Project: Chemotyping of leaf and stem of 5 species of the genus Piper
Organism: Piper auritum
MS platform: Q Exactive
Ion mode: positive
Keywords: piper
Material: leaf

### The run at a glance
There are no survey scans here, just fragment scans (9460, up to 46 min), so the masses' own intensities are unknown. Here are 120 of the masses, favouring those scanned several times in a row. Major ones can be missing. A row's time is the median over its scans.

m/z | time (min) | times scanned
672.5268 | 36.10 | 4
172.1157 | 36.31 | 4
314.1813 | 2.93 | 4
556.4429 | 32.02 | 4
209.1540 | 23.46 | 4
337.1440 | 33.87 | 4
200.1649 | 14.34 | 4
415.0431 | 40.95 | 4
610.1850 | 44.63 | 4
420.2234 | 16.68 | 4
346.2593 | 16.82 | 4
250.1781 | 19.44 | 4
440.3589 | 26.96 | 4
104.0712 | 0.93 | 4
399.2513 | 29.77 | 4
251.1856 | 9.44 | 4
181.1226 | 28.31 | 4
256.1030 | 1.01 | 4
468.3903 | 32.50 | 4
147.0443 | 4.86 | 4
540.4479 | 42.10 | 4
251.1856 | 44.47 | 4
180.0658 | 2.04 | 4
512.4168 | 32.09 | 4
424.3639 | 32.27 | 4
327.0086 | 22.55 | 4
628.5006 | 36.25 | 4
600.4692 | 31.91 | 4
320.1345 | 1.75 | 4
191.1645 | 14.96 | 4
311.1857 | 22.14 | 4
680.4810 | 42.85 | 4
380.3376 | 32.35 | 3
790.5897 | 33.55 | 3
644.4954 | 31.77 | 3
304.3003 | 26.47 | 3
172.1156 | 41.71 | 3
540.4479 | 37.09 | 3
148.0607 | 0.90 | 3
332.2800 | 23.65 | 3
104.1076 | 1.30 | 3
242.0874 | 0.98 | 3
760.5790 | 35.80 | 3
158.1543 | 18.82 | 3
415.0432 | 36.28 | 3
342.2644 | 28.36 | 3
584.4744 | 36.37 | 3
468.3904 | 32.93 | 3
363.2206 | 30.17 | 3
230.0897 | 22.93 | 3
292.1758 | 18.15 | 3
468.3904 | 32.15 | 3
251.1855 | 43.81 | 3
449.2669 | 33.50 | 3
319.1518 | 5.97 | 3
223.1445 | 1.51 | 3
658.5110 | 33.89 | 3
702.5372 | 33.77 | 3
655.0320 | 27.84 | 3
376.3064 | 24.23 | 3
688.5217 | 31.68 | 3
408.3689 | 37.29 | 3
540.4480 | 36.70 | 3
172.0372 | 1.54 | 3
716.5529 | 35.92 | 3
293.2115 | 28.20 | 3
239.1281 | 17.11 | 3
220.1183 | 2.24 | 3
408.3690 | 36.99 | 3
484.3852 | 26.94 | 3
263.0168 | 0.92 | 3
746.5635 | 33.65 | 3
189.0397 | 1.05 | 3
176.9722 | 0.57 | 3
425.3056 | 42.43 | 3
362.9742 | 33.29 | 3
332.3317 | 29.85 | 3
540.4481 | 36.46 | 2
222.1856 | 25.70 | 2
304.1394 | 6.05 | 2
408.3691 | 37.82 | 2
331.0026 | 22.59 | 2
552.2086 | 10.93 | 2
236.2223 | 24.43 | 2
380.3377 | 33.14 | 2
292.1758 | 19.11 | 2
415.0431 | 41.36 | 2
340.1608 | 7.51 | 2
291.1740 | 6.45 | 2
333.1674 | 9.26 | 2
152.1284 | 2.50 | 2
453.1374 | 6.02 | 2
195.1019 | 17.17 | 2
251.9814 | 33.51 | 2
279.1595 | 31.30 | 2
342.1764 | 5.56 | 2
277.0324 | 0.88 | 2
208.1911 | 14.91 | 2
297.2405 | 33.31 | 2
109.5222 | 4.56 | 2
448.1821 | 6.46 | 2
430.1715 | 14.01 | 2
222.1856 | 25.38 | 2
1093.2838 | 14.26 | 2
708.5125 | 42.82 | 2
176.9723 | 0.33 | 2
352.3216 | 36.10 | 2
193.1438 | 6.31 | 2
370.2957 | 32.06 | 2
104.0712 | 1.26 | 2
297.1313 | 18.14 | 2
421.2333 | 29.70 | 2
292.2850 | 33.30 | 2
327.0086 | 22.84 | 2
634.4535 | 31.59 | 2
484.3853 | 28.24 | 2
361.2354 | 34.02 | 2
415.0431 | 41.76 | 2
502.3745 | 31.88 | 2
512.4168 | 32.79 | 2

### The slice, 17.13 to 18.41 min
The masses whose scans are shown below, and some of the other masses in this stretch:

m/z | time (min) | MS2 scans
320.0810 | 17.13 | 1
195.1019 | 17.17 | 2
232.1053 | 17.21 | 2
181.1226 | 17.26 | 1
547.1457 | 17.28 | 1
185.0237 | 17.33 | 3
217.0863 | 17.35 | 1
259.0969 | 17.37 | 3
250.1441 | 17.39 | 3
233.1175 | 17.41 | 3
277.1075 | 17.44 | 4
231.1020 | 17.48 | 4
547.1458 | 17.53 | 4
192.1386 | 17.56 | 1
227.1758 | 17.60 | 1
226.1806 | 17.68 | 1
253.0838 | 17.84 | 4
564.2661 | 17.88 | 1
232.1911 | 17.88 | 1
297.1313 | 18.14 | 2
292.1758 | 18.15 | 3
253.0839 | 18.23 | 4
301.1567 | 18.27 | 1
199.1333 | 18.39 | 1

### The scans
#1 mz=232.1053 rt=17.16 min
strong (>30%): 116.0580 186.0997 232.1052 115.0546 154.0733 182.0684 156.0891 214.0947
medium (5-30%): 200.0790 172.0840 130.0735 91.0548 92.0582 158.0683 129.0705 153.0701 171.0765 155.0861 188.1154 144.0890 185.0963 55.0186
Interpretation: Composition C14H15O3+; not identified further. What was isolated is the M+1 isotope of that ion.

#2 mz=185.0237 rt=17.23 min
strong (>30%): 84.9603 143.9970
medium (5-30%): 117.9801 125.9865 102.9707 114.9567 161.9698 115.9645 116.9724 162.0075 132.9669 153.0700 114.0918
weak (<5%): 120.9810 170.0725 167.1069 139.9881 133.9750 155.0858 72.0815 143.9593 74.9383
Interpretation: Likely inorganic or metal-containing ion. Confidence 0.80.

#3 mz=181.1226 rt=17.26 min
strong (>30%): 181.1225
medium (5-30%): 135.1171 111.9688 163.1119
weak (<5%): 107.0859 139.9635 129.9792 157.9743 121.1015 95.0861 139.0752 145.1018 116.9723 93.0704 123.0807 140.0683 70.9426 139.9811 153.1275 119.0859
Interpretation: Composition C11H17O2+; not identified further. Confidence 1.00.
Assigned peaks:
181.1225 = C11H17O2+ (precursor)
163.1119 = C11H15O+
153.1275 = C10H17O+
145.1018 = C11H13+
139.0752 = C8H11O2+
135.1171 = C10H15+
123.0807 = C8H11O+
121.1015 = C9H13+
119.0859 = C9H11+
107.0859 = C8H11+
95.0861 = C7H11+
93.0704 = C7H9+
Candidates for C11H16O2 [M+H]+, with the chance of each:
Dihydroactinidiolide, CC1(C)CCCC2(C)OC(=O)C=C12, p=0.34
other, p=0.66

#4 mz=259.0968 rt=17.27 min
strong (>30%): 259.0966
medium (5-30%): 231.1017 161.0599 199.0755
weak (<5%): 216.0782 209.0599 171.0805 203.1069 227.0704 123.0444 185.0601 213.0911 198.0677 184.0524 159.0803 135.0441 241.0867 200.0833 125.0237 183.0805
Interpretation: Putatively Yangonin (C15H14O4, [M+H]+): COc1ccc(C=Cc2cc(OC)cc(=O)o2)cc1. Belongs to Phenylpropanoids and polyketides > Kavalactones.
Assigned peaks:
259.0966 = C15H15O4+ (precursor)
241.0867 = C15H13O3+
231.1017 = C14H15O3+
227.0704 = C14H11O3+
216.0782 = C13H12O3+•
213.0911 = C14H13O2+
209.0599 = C14H9O2+
203.1069 = C13H15O2+
199.0755 = C13H11O2+
185.0601 = C12H9O2+
183.0805 = C13H11O+
171.0805 = C12H11O+
161.0599 = C10H9O2+
159.0803 = C11H11O+
135.0441 = C8H7O2+
125.0237 = C6H5O3+ from *c1cc(OC)cc(=O)o1
123.0444 = C7H7O2+

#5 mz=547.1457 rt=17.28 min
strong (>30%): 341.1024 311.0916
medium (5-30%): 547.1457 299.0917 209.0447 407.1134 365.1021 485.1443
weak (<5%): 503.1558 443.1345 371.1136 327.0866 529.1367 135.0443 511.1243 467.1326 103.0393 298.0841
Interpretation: C26H27O13+; most likely C26H26O13 as [M+H]+. No structure assigned. Confidence 0.99. Likely class: Flavonoids.
Assigned peaks:
547.1457 = C26H27O13+ (precursor)
503.1558 = C25H27O11+
485.1443 = C25H25O10+
407.1134 = C23H19O7+
365.1021 = C21H17O6+
341.1024 = C19H17O6+
311.0916 = C18H15O5+
299.0917 = C17H15O5+
209.0447 = C10H9O5+

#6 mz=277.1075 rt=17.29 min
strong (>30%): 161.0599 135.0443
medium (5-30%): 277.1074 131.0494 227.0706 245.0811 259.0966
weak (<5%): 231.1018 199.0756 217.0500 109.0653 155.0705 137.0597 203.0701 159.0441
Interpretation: Neutral formula C15H16O5 ([M+H]+); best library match 7,8-dihydromethysticin, SMILES COC1=CC(=O)OC(CCc2ccc3c(c2)OCO3)C1. Class: Kavalactones.
Assigned peaks:
277.1074 = C15H17O5+ (precursor)
259.0966 = C15H15O4+
245.0811 = C14H13O4+
231.1018 = C14H15O3+
227.0706 = C14H11O3+
217.0500 = C12H9O4+
203.0701 = C12H11O3+
199.0756 = C13H11O2+
161.0599 = C10H9O2+
159.0441 = C10H7O2+
155.0705 = C8H11O3+ from *CCC1CC(OC)=CC(=O)O1
137.0597 = C8H9O2+ from *Cc1ccc2c(c1)OCO2
135.0443 = C8H7O2+ methylenedioxybenzyl or methoxybenzoyl
131.0494 = C9H7O+
109.0653 = C7H9O+

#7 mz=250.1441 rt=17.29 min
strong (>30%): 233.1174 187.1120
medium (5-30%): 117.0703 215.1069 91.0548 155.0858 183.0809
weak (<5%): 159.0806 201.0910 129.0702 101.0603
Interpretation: Composition C14H20NO3+; not identified further. Confidence 1.00. Likely class: Kavalactones.
Assigned peaks:
233.1174 = C14H17O3+
215.1069 = C14H15O2+
187.1120 = C13H15O+
183.0809 = C13H11O+
155.0858 = C12H11+
117.0703 = C9H9+
91.0548 = C7H7+

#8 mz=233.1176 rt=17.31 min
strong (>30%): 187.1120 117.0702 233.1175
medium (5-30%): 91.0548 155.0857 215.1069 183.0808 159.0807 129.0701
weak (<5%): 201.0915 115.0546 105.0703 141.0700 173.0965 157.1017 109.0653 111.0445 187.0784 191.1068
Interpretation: C14H16O3, seen as [M+H]+. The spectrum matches Dihydrokavain, COC1=CC(=O)OC(CCc2ccccc2)C1 (MSI level 2). (Kavalactones).
Assigned peaks:
233.1175 = C14H17O3+ (precursor)
215.1069 = C14H15O2+
201.0915 = C13H13O2+
191.1068 = C12H15O2+
187.1120 = C13H15O+
183.0808 = C13H11O+
173.0965 = C12H13O+
159.0807 = C11H11O+
157.1017 = C12H13+
155.0857 = C12H11+
141.0700 = C11H9+
129.0701 = C10H9+
117.0702 = C9H9+
115.0546 = C9H7+
111.0445 = C6H7O2+
109.0653 = C7H9O+
105.0703 = C8H9+ from *CCc1ccccc1
91.0548 = C7H7+ benzyl/tropylium

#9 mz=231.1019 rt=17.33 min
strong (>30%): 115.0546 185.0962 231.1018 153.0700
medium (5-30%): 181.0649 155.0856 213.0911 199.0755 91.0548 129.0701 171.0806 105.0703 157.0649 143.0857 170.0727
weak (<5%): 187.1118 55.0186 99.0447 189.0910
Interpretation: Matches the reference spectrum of Kawain. Formula C14H14O3, ion [M+H]+, structure COC1=CC(=O)OC(C=Cc2ccccc2)C1. (Kavalactones).
Assigned peaks:
231.1018 = C14H15O3+ (precursor)
213.0911 = C14H13O2+
199.0755 = C13H11O2+
189.0910 = C12H13O2+
187.1118 = C13H15O+
185.0962 = C13H13O+
181.0649 = C13H9O+
171.0806 = C12H11O+
157.0649 = C11H9O+
155.0856 = C12H11+
153.0700 = C12H9+
143.0857 = C11H11+
129.0701 = C10H9+
115.0546 = C9H7+
99.0447 = C5H7O2+
91.0548 = C7H7+ benzyl/tropylium
55.0186 = C3H3O+

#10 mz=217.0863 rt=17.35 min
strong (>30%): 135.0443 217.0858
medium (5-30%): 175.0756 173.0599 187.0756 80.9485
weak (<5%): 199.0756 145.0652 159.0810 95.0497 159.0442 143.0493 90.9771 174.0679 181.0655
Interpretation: Composition C13H13O3+; not identified further. Confidence 1.00. Likely class: Benzodioxoles.
Assigned peaks:
217.0858 = C13H13O3+ (precursor)
199.0756 = C13H11O2+
187.0756 = C12H11O2+
175.0756 = C11H11O2+
173.0599 = C11H9O2+
159.0810 = C11H11O+
145.0652 = C10H9O+
135.0443 = C8H7O2+
95.0497 = C6H7O+

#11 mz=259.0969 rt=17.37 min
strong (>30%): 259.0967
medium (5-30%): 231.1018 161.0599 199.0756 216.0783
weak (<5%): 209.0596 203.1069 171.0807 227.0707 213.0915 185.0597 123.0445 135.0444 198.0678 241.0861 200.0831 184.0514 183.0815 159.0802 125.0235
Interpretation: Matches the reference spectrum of Yangonin. Formula C15H14O4, ion [M+H]+, structure COc1ccc(C=Cc2cc(OC)cc(=O)o2)cc1. Class: Phenylpropanoids and polyketides > Kavalactones.
Assigned peaks:
259.0967 = C15H15O4+ (precursor)
241.0861 = C15H13O3+
231.1018 = C14H15O3+
227.0707 = C14H11O3+
216.0783 = C13H12O3+•
213.0915 = C14H13O2+
209.0596 = C14H9O2+
203.1069 = C13H15O2+
199.0756 = C13H11O2+
185.0597 = C12H9O2+
183.0815 = C13H11O+
171.0807 = C12H11O+
161.0599 = C10H9O2+
159.0802 = C11H11O+
135.0444 = C8H7O2+
125.0235 = C6H5O3+ from *c1cc(OC)cc(=O)o1
123.0445 = C7H7O2+

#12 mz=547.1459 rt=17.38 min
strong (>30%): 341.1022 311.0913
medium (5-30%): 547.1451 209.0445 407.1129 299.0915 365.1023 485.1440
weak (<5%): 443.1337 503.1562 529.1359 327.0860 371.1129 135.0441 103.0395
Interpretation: C26H27O13+; most likely C26H26O13 as [M+H]+. No structure assigned. Confidence 0.99. Likely class: Flavonoids.
Assigned peaks:
547.1451 = C26H27O13+ (precursor)
485.1440 = C25H25O10+
407.1129 = C23H19O7+
365.1023 = C21H17O6+
341.1022 = C19H17O6+
311.0913 = C18H15O5+
299.0915 = C17H15O5+
209.0445 = C10H9O5+

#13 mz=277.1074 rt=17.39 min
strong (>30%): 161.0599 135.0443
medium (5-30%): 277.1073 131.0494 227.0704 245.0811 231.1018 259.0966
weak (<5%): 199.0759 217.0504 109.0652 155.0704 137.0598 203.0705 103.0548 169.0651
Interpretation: C15H16O5, seen as [M+H]+. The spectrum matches 7,8-dihydromethysticin, COC1=CC(=O)OC(CCc2ccc3c(c2)OCO3)C1 (MSI level 2). Class: Phenylpropanoids and polyketides / Kavalactones.
Assigned peaks:
277.1073 = C15H17O5+ (precursor)
259.0966 = C15H15O4+
245.0811 = C14H13O4+
231.1018 = C14H15O3+
227.0704 = C14H11O3+
217.0504 = C12H9O4+
203.0705 = C12H11O3+
199.0759 = C13H11O2+
169.0651 = C12H9O+
161.0599 = C10H9O2+
155.0704 = C8H11O3+ from *CCC1CC(OC)=CC(=O)O1
137.0598 = C8H9O2+ from *Cc1ccc2c(c1)OCO2
135.0443 = C8H7O2+ methylenedioxybenzyl or methoxybenzoyl
131.0494 = C9H7O+
109.0652 = C7H9O+
103.0548 = C8H7+

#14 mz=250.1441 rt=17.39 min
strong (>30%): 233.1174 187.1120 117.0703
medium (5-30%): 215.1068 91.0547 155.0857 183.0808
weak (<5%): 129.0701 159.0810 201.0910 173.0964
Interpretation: Composition C14H20NO3+; not identified further. Confidence 1.00. Likely class: Kavalactones.
Assigned peaks:
233.1174 = C14H17O3+
215.1068 = C14H15O2+
187.1120 = C13H15O+
183.0808 = C13H11O+
155.0857 = C12H11+
117.0703 = C9H9+
91.0547 = C7H7+

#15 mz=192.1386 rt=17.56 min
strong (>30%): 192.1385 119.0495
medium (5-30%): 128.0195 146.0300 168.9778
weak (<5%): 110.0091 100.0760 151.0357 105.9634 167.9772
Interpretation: Composition C12H18NO+; not identified further. Confidence 1.00. Likely class: Benzene and substituted derivatives.
Assigned peaks:
192.1385 = C12H18NO+ (precursor)
119.0495 = C8H7O+
100.0760 = C5H10NO+

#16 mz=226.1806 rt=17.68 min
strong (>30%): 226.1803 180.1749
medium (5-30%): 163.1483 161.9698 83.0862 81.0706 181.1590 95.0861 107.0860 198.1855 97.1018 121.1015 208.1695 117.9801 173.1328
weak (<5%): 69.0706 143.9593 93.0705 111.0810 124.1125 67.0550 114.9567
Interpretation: Composition C13H24NO2+; not identified further. Confidence 1.00.
Assigned peaks:
226.1803 = C13H24NO2+ (precursor)
208.1695 = C13H22NO+
198.1855 = C12H24NO+
181.1590 = C12H21O+
180.1749 = C12H22N+
173.1328 = C13H17+
163.1483 = C12H19+
124.1125 = C8H14N+
121.1015 = C9H13+
111.0810 = C7H11O+
107.0860 = C8H11+
97.1018 = C7H13+
95.0861 = C7H11+
93.0705 = C7H9+
83.0862 = C6H11+
81.0706 = C6H9+
69.0706 = C5H9+
67.0550 = C5H7+

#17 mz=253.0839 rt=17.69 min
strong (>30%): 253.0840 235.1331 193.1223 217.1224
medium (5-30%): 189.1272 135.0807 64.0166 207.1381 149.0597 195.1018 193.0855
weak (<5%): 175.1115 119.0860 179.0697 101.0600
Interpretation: Composition C14H14NaO3+; not identified further. Another ion of the same compound would help confirm this. Much of the strong signal is not assigned to this ion.

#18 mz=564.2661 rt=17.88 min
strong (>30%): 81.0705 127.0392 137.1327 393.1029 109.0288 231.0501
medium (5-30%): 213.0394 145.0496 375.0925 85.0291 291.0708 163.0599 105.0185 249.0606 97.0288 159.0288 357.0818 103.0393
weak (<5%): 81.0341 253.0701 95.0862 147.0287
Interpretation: C25H42NO13+; most likely C25H38O13 as [M+NH4]+. No structure assigned. Confidence 0.99.
Assigned peaks:
393.1029 = C15H21O12+
375.0925 = C15H19O11+
291.0708 = C11H15O9+
253.0701 = C12H13O6+
249.0606 = C9H13O8+
231.0501 = C9H11O7+
213.0394 = C9H9O6+
163.0599 = C6H11O5+
159.0288 = C6H7O5+
145.0496 = C6H9O4+
137.1327 = C10H17+
127.0392 = C6H7O3+
109.0288 = C6H5O2+
105.0185 = C3H5O4+
103.0393 = C4H7O3+
97.0288 = C5H5O2+
85.0291 = C4H5O2+
81.0705 = C6H9+
81.0341 = C5H5O+

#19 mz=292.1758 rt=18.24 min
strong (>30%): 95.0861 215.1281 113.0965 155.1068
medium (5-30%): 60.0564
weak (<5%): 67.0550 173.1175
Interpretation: C13H26NO6+; most likely C13H22O6 as [M+NH4]+. No structure assigned. Confidence 0.97. Likely class: Carboxylic acids and derivatives.
Assigned peaks:
215.1281 = C11H19O4+
155.1068 = C9H15O2+
113.0965 = C7H13O+
95.0861 = C7H11+

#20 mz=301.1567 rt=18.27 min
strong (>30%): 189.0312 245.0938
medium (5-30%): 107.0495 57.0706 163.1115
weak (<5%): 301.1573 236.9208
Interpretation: C15H26O4P+; most likely C15H25O4P as [M+H]+. No structure assigned. Confidence 0.78.
Assigned peaks:
301.1573 = C15H26O4P+ (precursor)
245.0938 = C11H18O4P+
189.0312 = C7H10O4P+
163.1115 = C11H15O+
107.0495 = C7H7O+
57.0706 = C4H9+
Candidates for C15H25O4P [M+H]+, with the chance of each:
(3,5-ditert-butyl-4-hydroxyphenyl)methylphosphonic acid, CC(C)(C)c1cc(CP(=O)(O)O)cc(C(C)(C)C)c1O, p=0.22
other, p=0.78

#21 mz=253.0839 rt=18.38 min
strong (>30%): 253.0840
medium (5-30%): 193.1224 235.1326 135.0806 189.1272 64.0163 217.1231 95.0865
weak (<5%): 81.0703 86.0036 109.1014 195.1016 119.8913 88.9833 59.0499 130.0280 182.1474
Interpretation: Composition C14H14NaO3+; not identified further. Another ion of the same compound would help confirm this.

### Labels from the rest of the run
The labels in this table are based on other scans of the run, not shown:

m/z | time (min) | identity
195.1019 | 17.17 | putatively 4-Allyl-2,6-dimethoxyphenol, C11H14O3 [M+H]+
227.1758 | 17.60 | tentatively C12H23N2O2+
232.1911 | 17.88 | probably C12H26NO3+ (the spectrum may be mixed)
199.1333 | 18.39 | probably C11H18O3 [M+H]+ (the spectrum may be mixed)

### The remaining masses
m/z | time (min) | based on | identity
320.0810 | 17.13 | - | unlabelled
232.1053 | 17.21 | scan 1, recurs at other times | perhaps an isotope peak of C14H15O3+ (perhaps background, or a peak's tail)
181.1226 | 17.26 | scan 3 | C11H17O2+
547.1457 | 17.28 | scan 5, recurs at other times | probably C26H26O13 [M+H]+ (perhaps background, or a peak's tail)
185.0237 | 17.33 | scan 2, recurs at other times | probably an inorganic or metal-containing ion (perhaps background, or a peak's tail)
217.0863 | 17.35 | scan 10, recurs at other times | C13H13O3+ (perhaps background, or a peak's tail)
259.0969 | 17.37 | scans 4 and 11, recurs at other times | putatively Yangonin, C15H14O4 [M+H]+ (perhaps background, or a peak's tail)
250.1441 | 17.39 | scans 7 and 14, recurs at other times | C14H20NO3+ (perhaps background, or a peak's tail)
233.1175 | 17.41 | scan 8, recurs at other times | putatively Dihydrokavain, C14H16O3 [M+H]+ (perhaps background, or a peak's tail)
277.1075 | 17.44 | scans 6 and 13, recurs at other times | putatively 7,8-dihydromethysticin, C15H16O5 [M+H]+ (perhaps background, or a peak's tail)
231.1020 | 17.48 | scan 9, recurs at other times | putatively Kawain, C14H14O3 [M+H]+ (perhaps background, or a peak's tail)
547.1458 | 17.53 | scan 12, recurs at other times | probably C26H26O13 [M+H]+ (perhaps background, or a peak's tail)
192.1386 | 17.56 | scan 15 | C12H18NO+
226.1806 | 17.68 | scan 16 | C13H24NO2+
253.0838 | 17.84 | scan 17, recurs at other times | probably C14H14NaO3+ (the spectrum may be mixed) (perhaps background, or a peak's tail)
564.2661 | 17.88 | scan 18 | probably C25H38O13 [M+NH4]+
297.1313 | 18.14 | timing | probably [M+Na]+ of the molecule that gives 292.1758 (C13H22O6)
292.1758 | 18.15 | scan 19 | probably C13H22O6 [M+NH4]+
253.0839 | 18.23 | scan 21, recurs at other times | probably C14H14NaO3+ (perhaps background, or a peak's tail)
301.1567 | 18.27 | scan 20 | probably C15H25O4P [M+H]+

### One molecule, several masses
- At 18.15 min, 2 masses probably come from one molecule, C13H22O6: 292.1758 [M+NH4]+ and 297.1313 [M+Na]+.